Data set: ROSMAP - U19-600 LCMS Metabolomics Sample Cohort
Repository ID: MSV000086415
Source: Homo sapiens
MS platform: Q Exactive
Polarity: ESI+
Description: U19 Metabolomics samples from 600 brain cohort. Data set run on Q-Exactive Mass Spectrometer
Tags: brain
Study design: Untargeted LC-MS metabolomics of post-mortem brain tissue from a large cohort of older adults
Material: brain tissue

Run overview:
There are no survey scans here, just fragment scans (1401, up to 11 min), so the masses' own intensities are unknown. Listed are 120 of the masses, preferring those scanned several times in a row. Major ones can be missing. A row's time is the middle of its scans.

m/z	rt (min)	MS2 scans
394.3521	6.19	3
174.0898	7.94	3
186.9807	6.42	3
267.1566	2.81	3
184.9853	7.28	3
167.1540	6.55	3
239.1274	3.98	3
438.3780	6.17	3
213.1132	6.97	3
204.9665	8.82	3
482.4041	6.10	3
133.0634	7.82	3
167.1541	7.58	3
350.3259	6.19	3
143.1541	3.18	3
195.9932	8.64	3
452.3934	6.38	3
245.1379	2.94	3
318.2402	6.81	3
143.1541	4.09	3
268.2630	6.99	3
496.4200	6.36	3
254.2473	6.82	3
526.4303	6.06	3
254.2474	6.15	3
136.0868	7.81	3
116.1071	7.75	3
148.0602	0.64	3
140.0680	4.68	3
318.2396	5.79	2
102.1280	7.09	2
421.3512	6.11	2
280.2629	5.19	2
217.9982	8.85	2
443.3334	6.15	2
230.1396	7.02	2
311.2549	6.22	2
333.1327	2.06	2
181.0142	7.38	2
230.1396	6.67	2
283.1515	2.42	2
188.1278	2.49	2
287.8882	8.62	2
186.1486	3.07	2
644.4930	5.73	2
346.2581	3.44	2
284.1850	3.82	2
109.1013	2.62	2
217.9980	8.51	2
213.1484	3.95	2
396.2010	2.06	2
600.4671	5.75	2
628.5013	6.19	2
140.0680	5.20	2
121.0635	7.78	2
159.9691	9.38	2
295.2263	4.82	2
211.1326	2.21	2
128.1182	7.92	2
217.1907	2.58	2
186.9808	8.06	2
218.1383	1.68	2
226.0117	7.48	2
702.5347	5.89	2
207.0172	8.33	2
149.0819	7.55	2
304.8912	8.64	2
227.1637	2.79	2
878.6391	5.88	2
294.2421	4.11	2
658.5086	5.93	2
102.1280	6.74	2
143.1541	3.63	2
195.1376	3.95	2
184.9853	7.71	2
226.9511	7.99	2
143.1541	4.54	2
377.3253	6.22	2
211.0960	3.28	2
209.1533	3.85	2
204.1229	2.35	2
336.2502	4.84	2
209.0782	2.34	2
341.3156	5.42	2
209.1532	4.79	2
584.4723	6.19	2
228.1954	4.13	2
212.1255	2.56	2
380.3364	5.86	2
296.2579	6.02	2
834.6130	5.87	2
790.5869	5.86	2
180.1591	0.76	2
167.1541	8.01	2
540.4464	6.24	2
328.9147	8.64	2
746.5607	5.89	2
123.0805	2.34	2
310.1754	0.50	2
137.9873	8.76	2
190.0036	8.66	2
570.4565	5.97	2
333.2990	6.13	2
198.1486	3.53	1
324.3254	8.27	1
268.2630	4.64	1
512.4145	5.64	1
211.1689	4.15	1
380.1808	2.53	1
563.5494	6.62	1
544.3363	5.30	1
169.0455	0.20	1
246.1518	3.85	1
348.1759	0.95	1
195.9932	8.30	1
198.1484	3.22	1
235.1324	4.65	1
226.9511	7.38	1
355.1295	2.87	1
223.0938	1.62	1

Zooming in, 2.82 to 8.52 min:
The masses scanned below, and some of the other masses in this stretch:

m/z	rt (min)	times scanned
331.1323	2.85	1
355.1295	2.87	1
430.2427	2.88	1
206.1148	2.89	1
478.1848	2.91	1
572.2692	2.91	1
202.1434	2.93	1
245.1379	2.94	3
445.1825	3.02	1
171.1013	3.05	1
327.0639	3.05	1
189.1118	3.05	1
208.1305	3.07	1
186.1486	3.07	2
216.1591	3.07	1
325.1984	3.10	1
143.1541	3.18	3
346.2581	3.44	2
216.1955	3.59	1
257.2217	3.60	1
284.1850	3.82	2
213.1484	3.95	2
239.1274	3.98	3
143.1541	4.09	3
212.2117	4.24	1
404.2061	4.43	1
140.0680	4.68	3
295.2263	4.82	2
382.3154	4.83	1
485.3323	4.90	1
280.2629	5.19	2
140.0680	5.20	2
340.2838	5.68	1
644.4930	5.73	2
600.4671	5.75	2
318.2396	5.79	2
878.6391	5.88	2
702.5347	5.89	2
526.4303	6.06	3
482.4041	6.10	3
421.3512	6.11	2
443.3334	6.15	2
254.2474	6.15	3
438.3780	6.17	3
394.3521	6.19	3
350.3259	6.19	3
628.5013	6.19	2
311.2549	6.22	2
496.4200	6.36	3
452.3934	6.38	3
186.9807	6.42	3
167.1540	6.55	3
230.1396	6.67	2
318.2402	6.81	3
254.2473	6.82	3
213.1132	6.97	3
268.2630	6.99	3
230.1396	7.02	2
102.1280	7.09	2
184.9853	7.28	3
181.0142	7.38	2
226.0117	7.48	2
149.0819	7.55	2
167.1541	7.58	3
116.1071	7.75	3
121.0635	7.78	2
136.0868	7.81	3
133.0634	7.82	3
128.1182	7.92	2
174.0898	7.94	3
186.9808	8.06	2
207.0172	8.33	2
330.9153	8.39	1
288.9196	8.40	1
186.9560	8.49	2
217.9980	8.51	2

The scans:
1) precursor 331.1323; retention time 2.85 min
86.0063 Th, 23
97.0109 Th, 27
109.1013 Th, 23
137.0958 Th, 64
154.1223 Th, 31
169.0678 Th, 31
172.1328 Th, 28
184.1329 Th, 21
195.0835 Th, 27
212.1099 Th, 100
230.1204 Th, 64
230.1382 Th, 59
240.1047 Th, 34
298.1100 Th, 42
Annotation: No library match. Formula: undetermined. By mass alone: 172.1328 C9H18NO2+, 154.1223 C9H16NO+, 137.0958 C9H13O+, 109.1013 C8H13+.

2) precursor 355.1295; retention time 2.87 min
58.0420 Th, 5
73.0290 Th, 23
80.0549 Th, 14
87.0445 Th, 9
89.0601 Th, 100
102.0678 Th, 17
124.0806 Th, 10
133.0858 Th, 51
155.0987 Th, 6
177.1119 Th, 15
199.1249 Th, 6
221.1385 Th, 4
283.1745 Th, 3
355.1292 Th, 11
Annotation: C14H24N2NaO5S+; most likely C14H24N2O5S as [M+Na]+. No structure assigned. Class: Carboxylic acids and derivatives. Another ion of the same compound would help confirm this.
Fragment ions: m/z 73.0290 C3H5O2+ | m/z 87.0445 C4H7O2+ | m/z 89.0601 C4H9O2+ | m/z 133.0858 C6H13O3+ | m/z 177.1119 C8H17O4+ | m/z 199.1249 C8H20N2NaS+ | m/z 221.1385 C10H21O5+ | m/z 355.1292 C14H24N2NaO5S+ precursor

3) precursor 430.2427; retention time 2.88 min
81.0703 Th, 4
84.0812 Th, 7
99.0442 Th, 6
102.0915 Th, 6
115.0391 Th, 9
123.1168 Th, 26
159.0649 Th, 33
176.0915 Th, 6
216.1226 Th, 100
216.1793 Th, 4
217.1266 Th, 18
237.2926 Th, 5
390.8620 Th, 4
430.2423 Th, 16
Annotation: Likely COC(=O)CCC(=O)OCCN1C(C)(C)CC(OC(=O)CCC(=O)OC)CC1(C)C (C21H35NO8, [M+H]+). Class: Carboxylic acids and derivatives.
Possible structures for C21H35NO8 [M+H]+ (probability): COC(=O)CCC(=O)OCCN1C(C)(C)CC(OC(=O)CCC(=O)OC)CC1(C)C: 0.76 | other: 0.24
Fragment ions: m/z 81.0703 C6H9+ | m/z 84.0812 C5H10N+ tetrahydropyridinium (piperidine type) | m/z 99.0442 C5H7O2+ | m/z 102.0915 C5H12NO+ | m/z 115.0391 C5H7O3+ (*C(=O)CCC(=O)OC) | m/z 123.1168 C9H15+ | m/z 159.0649 C7H11O4+ (*CCOC(=O)CCC(=O)OC) | m/z 176.0915 C7H14NO4+ | m/z 216.1226 C10H18NO4+ | m/z 430.2423 C21H36NO8+ precursor

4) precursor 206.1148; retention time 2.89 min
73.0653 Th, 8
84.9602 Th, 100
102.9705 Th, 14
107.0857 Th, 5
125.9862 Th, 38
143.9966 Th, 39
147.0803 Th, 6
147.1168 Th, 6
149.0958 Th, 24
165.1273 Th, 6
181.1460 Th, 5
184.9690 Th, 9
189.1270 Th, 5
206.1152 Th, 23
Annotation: Composition C10H17NNaO2+; not identified further. Another ion of the same compound would help confirm this. Much of the strong signal is not assigned to this ion.

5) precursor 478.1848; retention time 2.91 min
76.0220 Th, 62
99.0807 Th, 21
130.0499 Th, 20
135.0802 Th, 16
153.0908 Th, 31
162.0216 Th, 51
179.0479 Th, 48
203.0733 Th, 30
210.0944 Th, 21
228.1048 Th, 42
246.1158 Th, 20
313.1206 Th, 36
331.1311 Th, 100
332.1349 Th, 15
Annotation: C19H32N3O9S+; most likely C19H31N3O9S as [M+H]+. No structure assigned. Class: Carboxylic acids and derivatives.
Possible structures for C19H31N3O9S [M+H]+ (probability): CCCCCC(=O)C(CC(=O)O)SCC(NC(=O)CCC(N)C(=O)O)C(=O)NCC(=O)O (in silico): 0.05 | NC(CCC(=O)NC(CSC1CC(=O)OC1CCCCCO)C(=O)NCC(=O)O)C(=O)O (in silico): 0.04 | CCCCCC(=O)CC(SCC(NC(=O)CCC(N)C(=O)O)C(=O)NCC(=O)O)C(=O)O (in silico): 0.03 | other: 0.88
Fragment ions: m/z 76.0220 C2H6NS+ | m/z 99.0807 C6H11O+ | m/z 130.0499 C5H8NO3+ | m/z 135.0802 C9H11O+ | m/z 153.0908 C9H13O2+ | m/z 162.0216 C5H8NO3S+ | m/z 203.0733 C9H15O3S+ | m/z 210.0944 C11H16NOS+ | m/z 228.1048 C11H18NO2S+ | m/z 246.1158 C11H20NO3S+

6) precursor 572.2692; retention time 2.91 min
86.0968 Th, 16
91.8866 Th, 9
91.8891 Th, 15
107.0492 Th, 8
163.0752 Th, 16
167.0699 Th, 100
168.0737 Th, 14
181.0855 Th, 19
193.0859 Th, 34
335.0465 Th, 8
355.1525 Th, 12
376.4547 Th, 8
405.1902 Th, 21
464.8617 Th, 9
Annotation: C27H42NO12+; most likely C27H38O12 as [M+NH4]+. No structure assigned. This scan alone may not settle the call.
Possible structures for C27H38O12 [M+NH4]+ (probability): Ssioriside, COc1cc(CC(CO)C(COC2OCC(O)C(O)C2O)Cc2cc(OC)c(O)c(OC)c2)cc(OC)c1O: 0.10 | other: 0.90
Fragment ions: m/z 107.0492 C7H7O+ | m/z 163.0752 C10H11O2+ | m/z 167.0699 C9H11O3+ | m/z 181.0855 C10H13O3+ | m/z 193.0859 C11H13O3+ | m/z 405.1902 C22H29O7+

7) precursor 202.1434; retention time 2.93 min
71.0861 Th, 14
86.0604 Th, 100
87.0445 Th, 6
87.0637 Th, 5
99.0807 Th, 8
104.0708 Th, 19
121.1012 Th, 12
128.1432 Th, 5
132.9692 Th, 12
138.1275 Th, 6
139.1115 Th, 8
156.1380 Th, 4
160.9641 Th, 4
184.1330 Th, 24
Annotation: Tentatively GABA-C6:0, CCCCCC(=O)NCCCC(=O)O or a related isomer (C10H19NO3, [M+H]+). The candidate was generated in silico. Class: Carboxylic acids and derivatives.
Fragment ions: m/z 71.0861 C5H11+ | m/z 86.0604 C4H8NO+ | m/z 87.0445 C4H7O2+ | m/z 99.0807 C6H11O+ | m/z 104.0708 C4H10NO2+ | m/z 121.1012 C9H13+ | m/z 128.1432 C8H18N+ | m/z 138.1275 C9H16N+ | m/z 139.1115 C9H15O+ | m/z 184.1330 C10H18NO2+

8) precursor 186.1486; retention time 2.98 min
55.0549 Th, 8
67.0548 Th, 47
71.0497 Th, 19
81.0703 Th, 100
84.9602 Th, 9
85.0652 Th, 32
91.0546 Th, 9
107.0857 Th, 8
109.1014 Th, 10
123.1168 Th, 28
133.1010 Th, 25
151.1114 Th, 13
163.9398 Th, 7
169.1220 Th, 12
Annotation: C10H20NO2+; most likely C10H16O2 as [M+NH4]+. No structure assigned.
Fragment ions: m/z 55.0549 C4H7+ | m/z 67.0548 C5H7+ | m/z 71.0497 C4H7O+ | m/z 81.0703 C6H9+ | m/z 85.0652 C5H9O+ | m/z 91.0546 C7H7+ | m/z 107.0857 C8H11+ | m/z 109.1014 C8H13+ | m/z 123.1168 C9H15+ | m/z 133.1010 C10H13+ | m/z 151.1114 C10H15O+ | m/z 169.1220 C10H17O2+

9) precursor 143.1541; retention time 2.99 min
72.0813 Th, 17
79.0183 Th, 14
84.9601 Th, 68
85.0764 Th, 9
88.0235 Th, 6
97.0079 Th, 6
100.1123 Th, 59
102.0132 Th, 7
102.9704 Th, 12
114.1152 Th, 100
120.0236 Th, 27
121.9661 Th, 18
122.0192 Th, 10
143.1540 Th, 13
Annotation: C8H19N2+; most likely C8H18N2 as [M+H]+. No structure assigned.
Fragment ions: m/z 72.0813 C4H10N+ | m/z 85.0764 C4H9N2+ | m/z 100.1123 C6H14N+ | m/z 143.1540 C8H19N2+ precursor

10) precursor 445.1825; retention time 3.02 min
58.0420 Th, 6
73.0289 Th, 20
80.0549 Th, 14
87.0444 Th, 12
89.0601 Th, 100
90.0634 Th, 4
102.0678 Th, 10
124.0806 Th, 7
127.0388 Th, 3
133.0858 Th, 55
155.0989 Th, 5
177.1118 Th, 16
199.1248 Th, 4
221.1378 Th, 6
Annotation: Ion formula probably C22H30NaO8+. This scan alone may not settle the call.
Fragment ions: m/z 73.0289 C3H5O2+ | m/z 87.0444 C4H7O2+ | m/z 89.0601 C4H9O2+ | m/z 133.0858 C6H13O3+ | m/z 177.1118 C8H17O4+ | m/z 221.1378 C10H21O5+

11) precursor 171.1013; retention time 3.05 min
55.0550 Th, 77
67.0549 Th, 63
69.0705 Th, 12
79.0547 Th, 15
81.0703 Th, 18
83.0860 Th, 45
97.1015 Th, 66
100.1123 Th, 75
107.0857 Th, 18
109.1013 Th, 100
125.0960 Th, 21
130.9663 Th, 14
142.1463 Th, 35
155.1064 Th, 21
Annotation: C9H15O3+; most likely C9H14O3 as [M+H]+. No structure assigned.
Fragment ions: m/z 55.0550 C4H7+ | m/z 67.0549 C5H7+ | m/z 69.0705 C5H9+ | m/z 79.0547 C6H7+ | m/z 81.0703 C6H9+ | m/z 83.0860 C6H11+ | m/z 97.1015 C7H13+ | m/z 107.0857 C8H11+ | m/z 109.1013 C8H13+ | m/z 125.0960 C8H13O+

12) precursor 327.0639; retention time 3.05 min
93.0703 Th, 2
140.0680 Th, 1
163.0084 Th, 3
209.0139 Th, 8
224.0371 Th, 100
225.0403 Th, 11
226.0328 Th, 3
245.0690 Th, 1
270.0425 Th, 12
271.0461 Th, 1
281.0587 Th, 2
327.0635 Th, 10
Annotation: C13H15N2O6S+; most likely C13H14N2O6S as [M+H]+. No structure assigned.
Fragment ions: m/z 224.0371 C10H10NO3S+ | m/z 270.0425 C11H12NO5S+ | m/z 327.0635 C13H15N2O6S+ precursor

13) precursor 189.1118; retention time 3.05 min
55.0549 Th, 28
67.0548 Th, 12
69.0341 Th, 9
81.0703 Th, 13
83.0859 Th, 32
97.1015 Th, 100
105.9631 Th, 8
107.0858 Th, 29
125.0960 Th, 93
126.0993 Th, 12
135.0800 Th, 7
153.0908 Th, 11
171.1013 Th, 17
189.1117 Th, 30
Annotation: Azelaic acid, C9H16O4, [M+H]+, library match (level 2). SMILES O=C(O)CCCCCCCC(=O)O. Belongs to Lipids and lipid-like molecules / Fatty Acyls.
Fragment ions: m/z 55.0549 C4H7+ | m/z 67.0548 C5H7+ | m/z 69.0341 C4H5O+ | m/z 81.0703 C6H9+ | m/z 83.0859 C6H11+ | m/z 97.1015 C7H13+ | m/z 107.0858 C8H11+ | m/z 125.0960 C8H13O+ | m/z 135.0800 C9H11O+ | m/z 153.0908 C9H13O2+ | m/z 171.1013 C9H15O3+ | m/z 189.1117 C9H17O4+ precursor

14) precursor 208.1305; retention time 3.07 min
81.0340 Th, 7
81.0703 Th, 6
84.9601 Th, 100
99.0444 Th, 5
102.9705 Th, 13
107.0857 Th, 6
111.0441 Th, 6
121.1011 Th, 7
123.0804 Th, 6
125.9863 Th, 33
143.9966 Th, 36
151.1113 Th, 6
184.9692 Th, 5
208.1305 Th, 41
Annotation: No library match. Formula: undetermined. By mass alone: 99.0444 C5H7O2+, 81.0703 C6H9+.

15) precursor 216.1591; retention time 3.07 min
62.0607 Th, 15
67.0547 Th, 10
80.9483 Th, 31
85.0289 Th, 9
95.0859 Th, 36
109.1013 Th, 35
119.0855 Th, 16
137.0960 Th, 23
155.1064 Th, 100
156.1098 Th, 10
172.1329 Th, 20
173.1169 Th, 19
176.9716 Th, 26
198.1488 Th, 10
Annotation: Ion formula probably C11H22NO3+.
Fragment ions: m/z 62.0607 C2H8NO+ | m/z 67.0547 C5H7+ | m/z 85.0289 C4H5O2+ | m/z 95.0859 C7H11+ | m/z 109.1013 C8H13+ | m/z 119.0855 C9H11+ | m/z 137.0960 C9H13O+ | m/z 155.1064 C9H15O2+ | m/z 172.1329 C9H18NO2+ | m/z 173.1169 C9H17O3+ | m/z 198.1488 C11H20NO2+

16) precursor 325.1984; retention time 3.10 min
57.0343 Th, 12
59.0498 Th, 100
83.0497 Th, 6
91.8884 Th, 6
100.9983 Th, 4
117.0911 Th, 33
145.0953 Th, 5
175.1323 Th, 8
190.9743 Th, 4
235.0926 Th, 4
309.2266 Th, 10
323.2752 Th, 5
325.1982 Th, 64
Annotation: C16H30NaO5+; most likely C16H30O5 as [M+Na]+. No structure assigned. Another ion of the same compound would help confirm this.
Fragment ions: m/z 57.0343 C3H5O+ | m/z 59.0498 C3H7O+ | m/z 83.0497 C5H7O+ | m/z 117.0911 C6H13O2+ | m/z 175.1323 C9H19O3+ | m/z 325.1982 C16H30NaO5+ precursor

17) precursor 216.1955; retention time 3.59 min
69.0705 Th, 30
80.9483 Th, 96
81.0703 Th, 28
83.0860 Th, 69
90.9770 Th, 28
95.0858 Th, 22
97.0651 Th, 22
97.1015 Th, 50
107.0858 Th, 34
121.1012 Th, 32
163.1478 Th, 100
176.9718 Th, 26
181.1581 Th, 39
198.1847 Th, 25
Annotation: Composition C12H26NO2+; not identified further.
Possible structures for C12H25NO2 [M+H]+ (probability): 12-hydroxydodecanamide, NC(=O)CCCCCCCCCCCO: 0.15 | 3-hydroxydodecanamide, CCCCCCCCCC(O)CC(N)=O: 0.07 | other: 0.78
Fragment ions: m/z 69.0705 C5H9+ | m/z 81.0703 C6H9+ | m/z 83.0860 C6H11+ | m/z 95.0858 C7H11+ | m/z 97.0651 C6H9O+ | m/z 97.1015 C7H13+ | m/z 107.0858 C8H11+ | m/z 121.1012 C9H13+ | m/z 163.1478 C12H19+ | m/z 181.1581 C12H21O+ | m/z 198.1847 C12H24NO+

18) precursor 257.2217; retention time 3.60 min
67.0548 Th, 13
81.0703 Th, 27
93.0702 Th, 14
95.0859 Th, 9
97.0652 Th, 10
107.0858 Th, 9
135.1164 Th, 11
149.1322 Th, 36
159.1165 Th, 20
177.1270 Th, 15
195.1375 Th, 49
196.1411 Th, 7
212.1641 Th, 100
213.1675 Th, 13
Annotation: Composition C14H29N2O2+; not identified further. Another ion of the same compound would help confirm this.
Fragment ions: m/z 67.0548 C5H7+ | m/z 81.0703 C6H9+ | m/z 93.0702 C7H9+ | m/z 95.0859 C7H11+ | m/z 97.0652 C6H9O+ | m/z 107.0858 C8H11+ | m/z 135.1164 C10H15+ | m/z 149.1322 C11H17+ | m/z 212.1641 C12H22NO2+

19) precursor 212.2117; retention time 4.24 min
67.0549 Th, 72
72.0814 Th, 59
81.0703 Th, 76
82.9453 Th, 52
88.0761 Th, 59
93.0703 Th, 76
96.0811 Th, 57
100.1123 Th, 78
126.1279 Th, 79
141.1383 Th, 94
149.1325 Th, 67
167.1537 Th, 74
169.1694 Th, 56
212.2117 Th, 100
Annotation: Composition C12H26N3+; not identified further. Another ion of the same compound would help confirm this.
Fragment ions: m/z 67.0549 C5H7+ | m/z 72.0814 C4H10N+ | m/z 81.0703 C6H9+ | m/z 93.0703 C7H9+ | m/z 96.0811 C6H10N+ | m/z 100.1123 C6H14N+ | m/z 126.1279 C8H16N+ | m/z 141.1383 C8H17N2+ | m/z 167.1537 C10H19N2+ | m/z 169.1694 C10H21N2+ | m/z 212.2117 C12H26N3+ precursor

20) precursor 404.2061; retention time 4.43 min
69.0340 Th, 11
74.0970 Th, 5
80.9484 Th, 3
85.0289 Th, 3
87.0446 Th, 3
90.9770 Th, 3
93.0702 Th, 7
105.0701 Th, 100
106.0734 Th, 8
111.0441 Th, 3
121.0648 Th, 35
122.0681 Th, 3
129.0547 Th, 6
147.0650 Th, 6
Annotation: C22H30NO6+; most likely C22H26O6 as [M+NH4]+. No structure assigned.
Possible structures for C22H26O6 [M+NH4]+ (probability): Cc1ccc(C2OC3COC(c4ccc(C)cc4)OC3C(C(O)CO)O2)cc1: 0.47 | Cc1ccc(C2OCC(C(O)C(O)C3COC(c4ccc(C)cc4)O3)O2)cc1: 0.09 | Cc1ccccc1C1OC2COC(c3ccccc3C)OC2C(C(O)CO)O1: 0.04 | Cc1ccc(C2OCC(C3OC(c4ccc(C)cc4)OC3C(O)CO)O2)cc1: 0.03 | other: 0.37
Fragment ions: m/z 69.0340 C4H5O+ | m/z 93.0702 C7H9+ | m/z 105.0701 C8H9+ | m/z 121.0648 C8H9O+ | m/z 129.0547 C6H9O3+ | m/z 147.0650 C6H11O4+

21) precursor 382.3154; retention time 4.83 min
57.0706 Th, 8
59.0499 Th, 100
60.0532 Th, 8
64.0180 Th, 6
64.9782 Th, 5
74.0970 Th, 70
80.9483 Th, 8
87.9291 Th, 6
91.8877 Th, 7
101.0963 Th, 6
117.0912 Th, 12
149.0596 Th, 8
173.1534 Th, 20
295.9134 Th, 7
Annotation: Composition C19H44NO6+; not identified further. Class: Organooxygen compounds.
Fragment ions: m/z 57.0706 C4H9+ | m/z 59.0499 C3H7O+ | m/z 101.0963 C6H13O+ | m/z 117.0912 C6H13O2+ | m/z 173.1534 C10H21O2+

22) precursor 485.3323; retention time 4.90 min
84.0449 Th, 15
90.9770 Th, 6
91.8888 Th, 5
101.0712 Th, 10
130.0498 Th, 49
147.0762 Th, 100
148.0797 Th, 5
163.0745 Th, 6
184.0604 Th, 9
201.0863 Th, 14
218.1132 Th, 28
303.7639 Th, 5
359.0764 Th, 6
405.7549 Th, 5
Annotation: C24H45N4O6+; most likely C24H44N4O6 as [M+H]+. No structure assigned. Class: Carboxylic acids and derivatives.
Possible structures for C24H44N4O6 [M+H]+ (probability): CCCCCCCCCCCCCC(=O)NCC(=O)NC(C)C(=O)NC(CCC(N)=O)C(=O)O: 0.49 | other: 0.51
Fragment ions: m/z 84.0449 C4H6NO+ | m/z 101.0712 C4H9N2O+ | m/z 130.0498 C5H8NO3+ | m/z 147.0762 C5H11N2O3+ | m/z 163.0745 C10H11O2+ | m/z 184.0604 C8H10NO4+ | m/z 201.0863 C8H13N2O4+ | m/z 218.1132 C8H16N3O4+

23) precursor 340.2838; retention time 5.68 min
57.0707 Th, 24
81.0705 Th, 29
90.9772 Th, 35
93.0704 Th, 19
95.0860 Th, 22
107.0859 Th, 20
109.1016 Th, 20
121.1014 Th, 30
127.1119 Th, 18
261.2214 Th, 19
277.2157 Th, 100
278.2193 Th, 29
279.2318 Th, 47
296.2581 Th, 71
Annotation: Composition C20H38NO3+; not identified further.
Fragment ions: m/z 57.0707 C4H9+ | m/z 81.0705 C6H9+ | m/z 93.0704 C7H9+ | m/z 95.0860 C7H11+ | m/z 107.0859 C8H11+ | m/z 109.1016 C8H13+ | m/z 121.1014 C9H13+ | m/z 127.1119 C8H15O+ | m/z 261.2214 C18H29O+ | m/z 277.2157 C18H29O2+ | m/z 279.2318 C18H31O2+ | m/z 296.2581 C18H34NO2+

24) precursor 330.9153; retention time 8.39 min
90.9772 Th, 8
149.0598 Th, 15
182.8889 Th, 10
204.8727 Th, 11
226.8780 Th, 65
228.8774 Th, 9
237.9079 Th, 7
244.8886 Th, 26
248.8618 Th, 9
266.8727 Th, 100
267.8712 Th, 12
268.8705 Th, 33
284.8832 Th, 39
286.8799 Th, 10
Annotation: Likely inorganic or metal-containing ion.

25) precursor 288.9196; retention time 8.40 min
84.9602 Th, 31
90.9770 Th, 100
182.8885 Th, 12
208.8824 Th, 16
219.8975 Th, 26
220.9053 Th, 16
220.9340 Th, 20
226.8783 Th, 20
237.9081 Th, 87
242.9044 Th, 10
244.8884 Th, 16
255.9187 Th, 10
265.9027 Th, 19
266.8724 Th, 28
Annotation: Likely inorganic or metal-containing ion.

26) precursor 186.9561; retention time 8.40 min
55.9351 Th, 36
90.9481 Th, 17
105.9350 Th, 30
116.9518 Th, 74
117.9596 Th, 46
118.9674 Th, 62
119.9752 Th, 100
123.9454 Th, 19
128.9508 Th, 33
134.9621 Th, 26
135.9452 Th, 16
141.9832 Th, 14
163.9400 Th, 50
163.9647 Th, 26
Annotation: Likely inorganic or metal-containing ion.

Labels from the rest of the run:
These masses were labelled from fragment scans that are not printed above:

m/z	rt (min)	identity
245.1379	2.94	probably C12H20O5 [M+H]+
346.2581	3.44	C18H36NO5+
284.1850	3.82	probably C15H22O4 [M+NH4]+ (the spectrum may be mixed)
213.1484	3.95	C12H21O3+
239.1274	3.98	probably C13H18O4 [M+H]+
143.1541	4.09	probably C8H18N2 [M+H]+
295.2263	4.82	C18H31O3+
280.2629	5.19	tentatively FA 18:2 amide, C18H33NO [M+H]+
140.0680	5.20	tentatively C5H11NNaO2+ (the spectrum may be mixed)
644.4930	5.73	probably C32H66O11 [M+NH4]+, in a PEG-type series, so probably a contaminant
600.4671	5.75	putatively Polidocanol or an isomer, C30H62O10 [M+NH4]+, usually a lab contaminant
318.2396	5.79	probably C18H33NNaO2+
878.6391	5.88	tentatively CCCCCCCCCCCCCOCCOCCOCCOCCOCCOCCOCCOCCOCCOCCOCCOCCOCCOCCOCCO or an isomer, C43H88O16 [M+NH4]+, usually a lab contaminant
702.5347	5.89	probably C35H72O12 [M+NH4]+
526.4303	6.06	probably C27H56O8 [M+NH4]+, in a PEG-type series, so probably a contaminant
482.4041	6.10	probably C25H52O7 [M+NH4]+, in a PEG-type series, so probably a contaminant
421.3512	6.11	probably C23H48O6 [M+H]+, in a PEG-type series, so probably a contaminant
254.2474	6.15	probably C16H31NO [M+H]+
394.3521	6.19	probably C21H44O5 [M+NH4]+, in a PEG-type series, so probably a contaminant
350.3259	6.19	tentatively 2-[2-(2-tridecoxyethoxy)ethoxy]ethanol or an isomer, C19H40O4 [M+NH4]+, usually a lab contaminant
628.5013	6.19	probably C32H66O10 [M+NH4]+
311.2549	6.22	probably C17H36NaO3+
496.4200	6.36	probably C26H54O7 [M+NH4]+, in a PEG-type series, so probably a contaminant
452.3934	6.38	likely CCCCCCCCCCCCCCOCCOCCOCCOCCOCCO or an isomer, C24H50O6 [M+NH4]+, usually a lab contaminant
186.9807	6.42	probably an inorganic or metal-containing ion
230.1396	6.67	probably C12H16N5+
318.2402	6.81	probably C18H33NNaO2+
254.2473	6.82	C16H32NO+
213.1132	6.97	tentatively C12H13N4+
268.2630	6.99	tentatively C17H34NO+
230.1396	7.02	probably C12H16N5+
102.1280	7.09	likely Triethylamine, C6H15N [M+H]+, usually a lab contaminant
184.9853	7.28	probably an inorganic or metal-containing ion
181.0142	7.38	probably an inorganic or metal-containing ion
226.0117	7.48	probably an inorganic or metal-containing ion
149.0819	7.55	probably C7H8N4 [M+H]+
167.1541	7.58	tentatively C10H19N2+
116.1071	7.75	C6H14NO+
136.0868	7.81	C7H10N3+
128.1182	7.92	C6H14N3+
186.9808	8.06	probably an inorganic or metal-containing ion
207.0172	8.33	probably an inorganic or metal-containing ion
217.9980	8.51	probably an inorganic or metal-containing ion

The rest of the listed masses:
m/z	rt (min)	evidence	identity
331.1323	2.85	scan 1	not assigned
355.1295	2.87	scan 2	probably C14H24N2O5S [M+Na]+
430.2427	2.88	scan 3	likely COC(=O)CCC(=O)OCCN1C(C)(C)CC(OC(=O)CCC(=O)OC)CC1(C)C, C21H35NO8 [M+H]+, usually a lab contaminant
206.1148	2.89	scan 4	probably C10H17NNaO2+ (the spectrum may be mixed)
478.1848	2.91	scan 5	probably C19H31N3O9S [M+H]+
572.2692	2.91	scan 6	probably C27H38O12 [M+NH4]+
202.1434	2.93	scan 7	tentatively GABA-C6:0 or an isomer, C10H19NO3 [M+H]+
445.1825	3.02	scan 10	tentatively C22H30NaO8+
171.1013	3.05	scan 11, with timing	probably [M+H-H2O]+ of the molecule that gives 189.1118 (putatively Azelaic acid)
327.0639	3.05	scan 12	probably C13H14N2O6S [M+H]+
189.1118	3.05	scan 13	putatively Azelaic acid, C9H16O4 [M+H]+
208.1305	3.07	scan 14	not assigned
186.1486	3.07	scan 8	probably C10H16O2 [M+NH4]+
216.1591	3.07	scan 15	tentatively C11H22NO3+
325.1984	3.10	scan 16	probably C16H30O5 [M+Na]+
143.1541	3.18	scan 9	probably C8H18N2 [M+H]+
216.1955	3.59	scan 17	C12H26NO2+
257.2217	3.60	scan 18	probably C14H29N2O2+
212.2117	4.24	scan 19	probably C12H26N3+
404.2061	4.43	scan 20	probably C22H26O6 [M+NH4]+
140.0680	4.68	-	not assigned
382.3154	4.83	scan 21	C19H44NO6+
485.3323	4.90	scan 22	probably C24H44N4O6 [M+H]+
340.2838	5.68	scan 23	C20H38NO3+
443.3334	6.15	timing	probably [M+Na]+ of the molecule that gives 421.3512 (C23H48O6), in a PEG-type series, so probably a contaminant
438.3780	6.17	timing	probably [M+NH4]+ of the molecule that gives 421.3512 (C23H48O6), in a PEG-type series, so probably a contaminant
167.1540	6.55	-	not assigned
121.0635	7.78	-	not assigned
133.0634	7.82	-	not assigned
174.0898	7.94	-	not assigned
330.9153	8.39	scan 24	probably an inorganic or metal-containing ion
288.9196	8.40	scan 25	probably an inorganic or metal-containing ion
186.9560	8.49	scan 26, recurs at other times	probably an inorganic or metal-containing ion (perhaps background, or a peak's tail)

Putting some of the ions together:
- At 3.05 min, 2 masses probably come from one molecule, putatively Azelaic acid (C9H16O4): 189.1118 [M+H]+ and 171.1013 [M+H-H2O]+.
- At 6.11 min, 3 masses probably come from one molecule, C23H48O6, in a PEG-type series, so probably a contaminant: 421.3512 [M+H]+, 443.3334 [M+Na]+ and 438.3780 [M+NH4]+.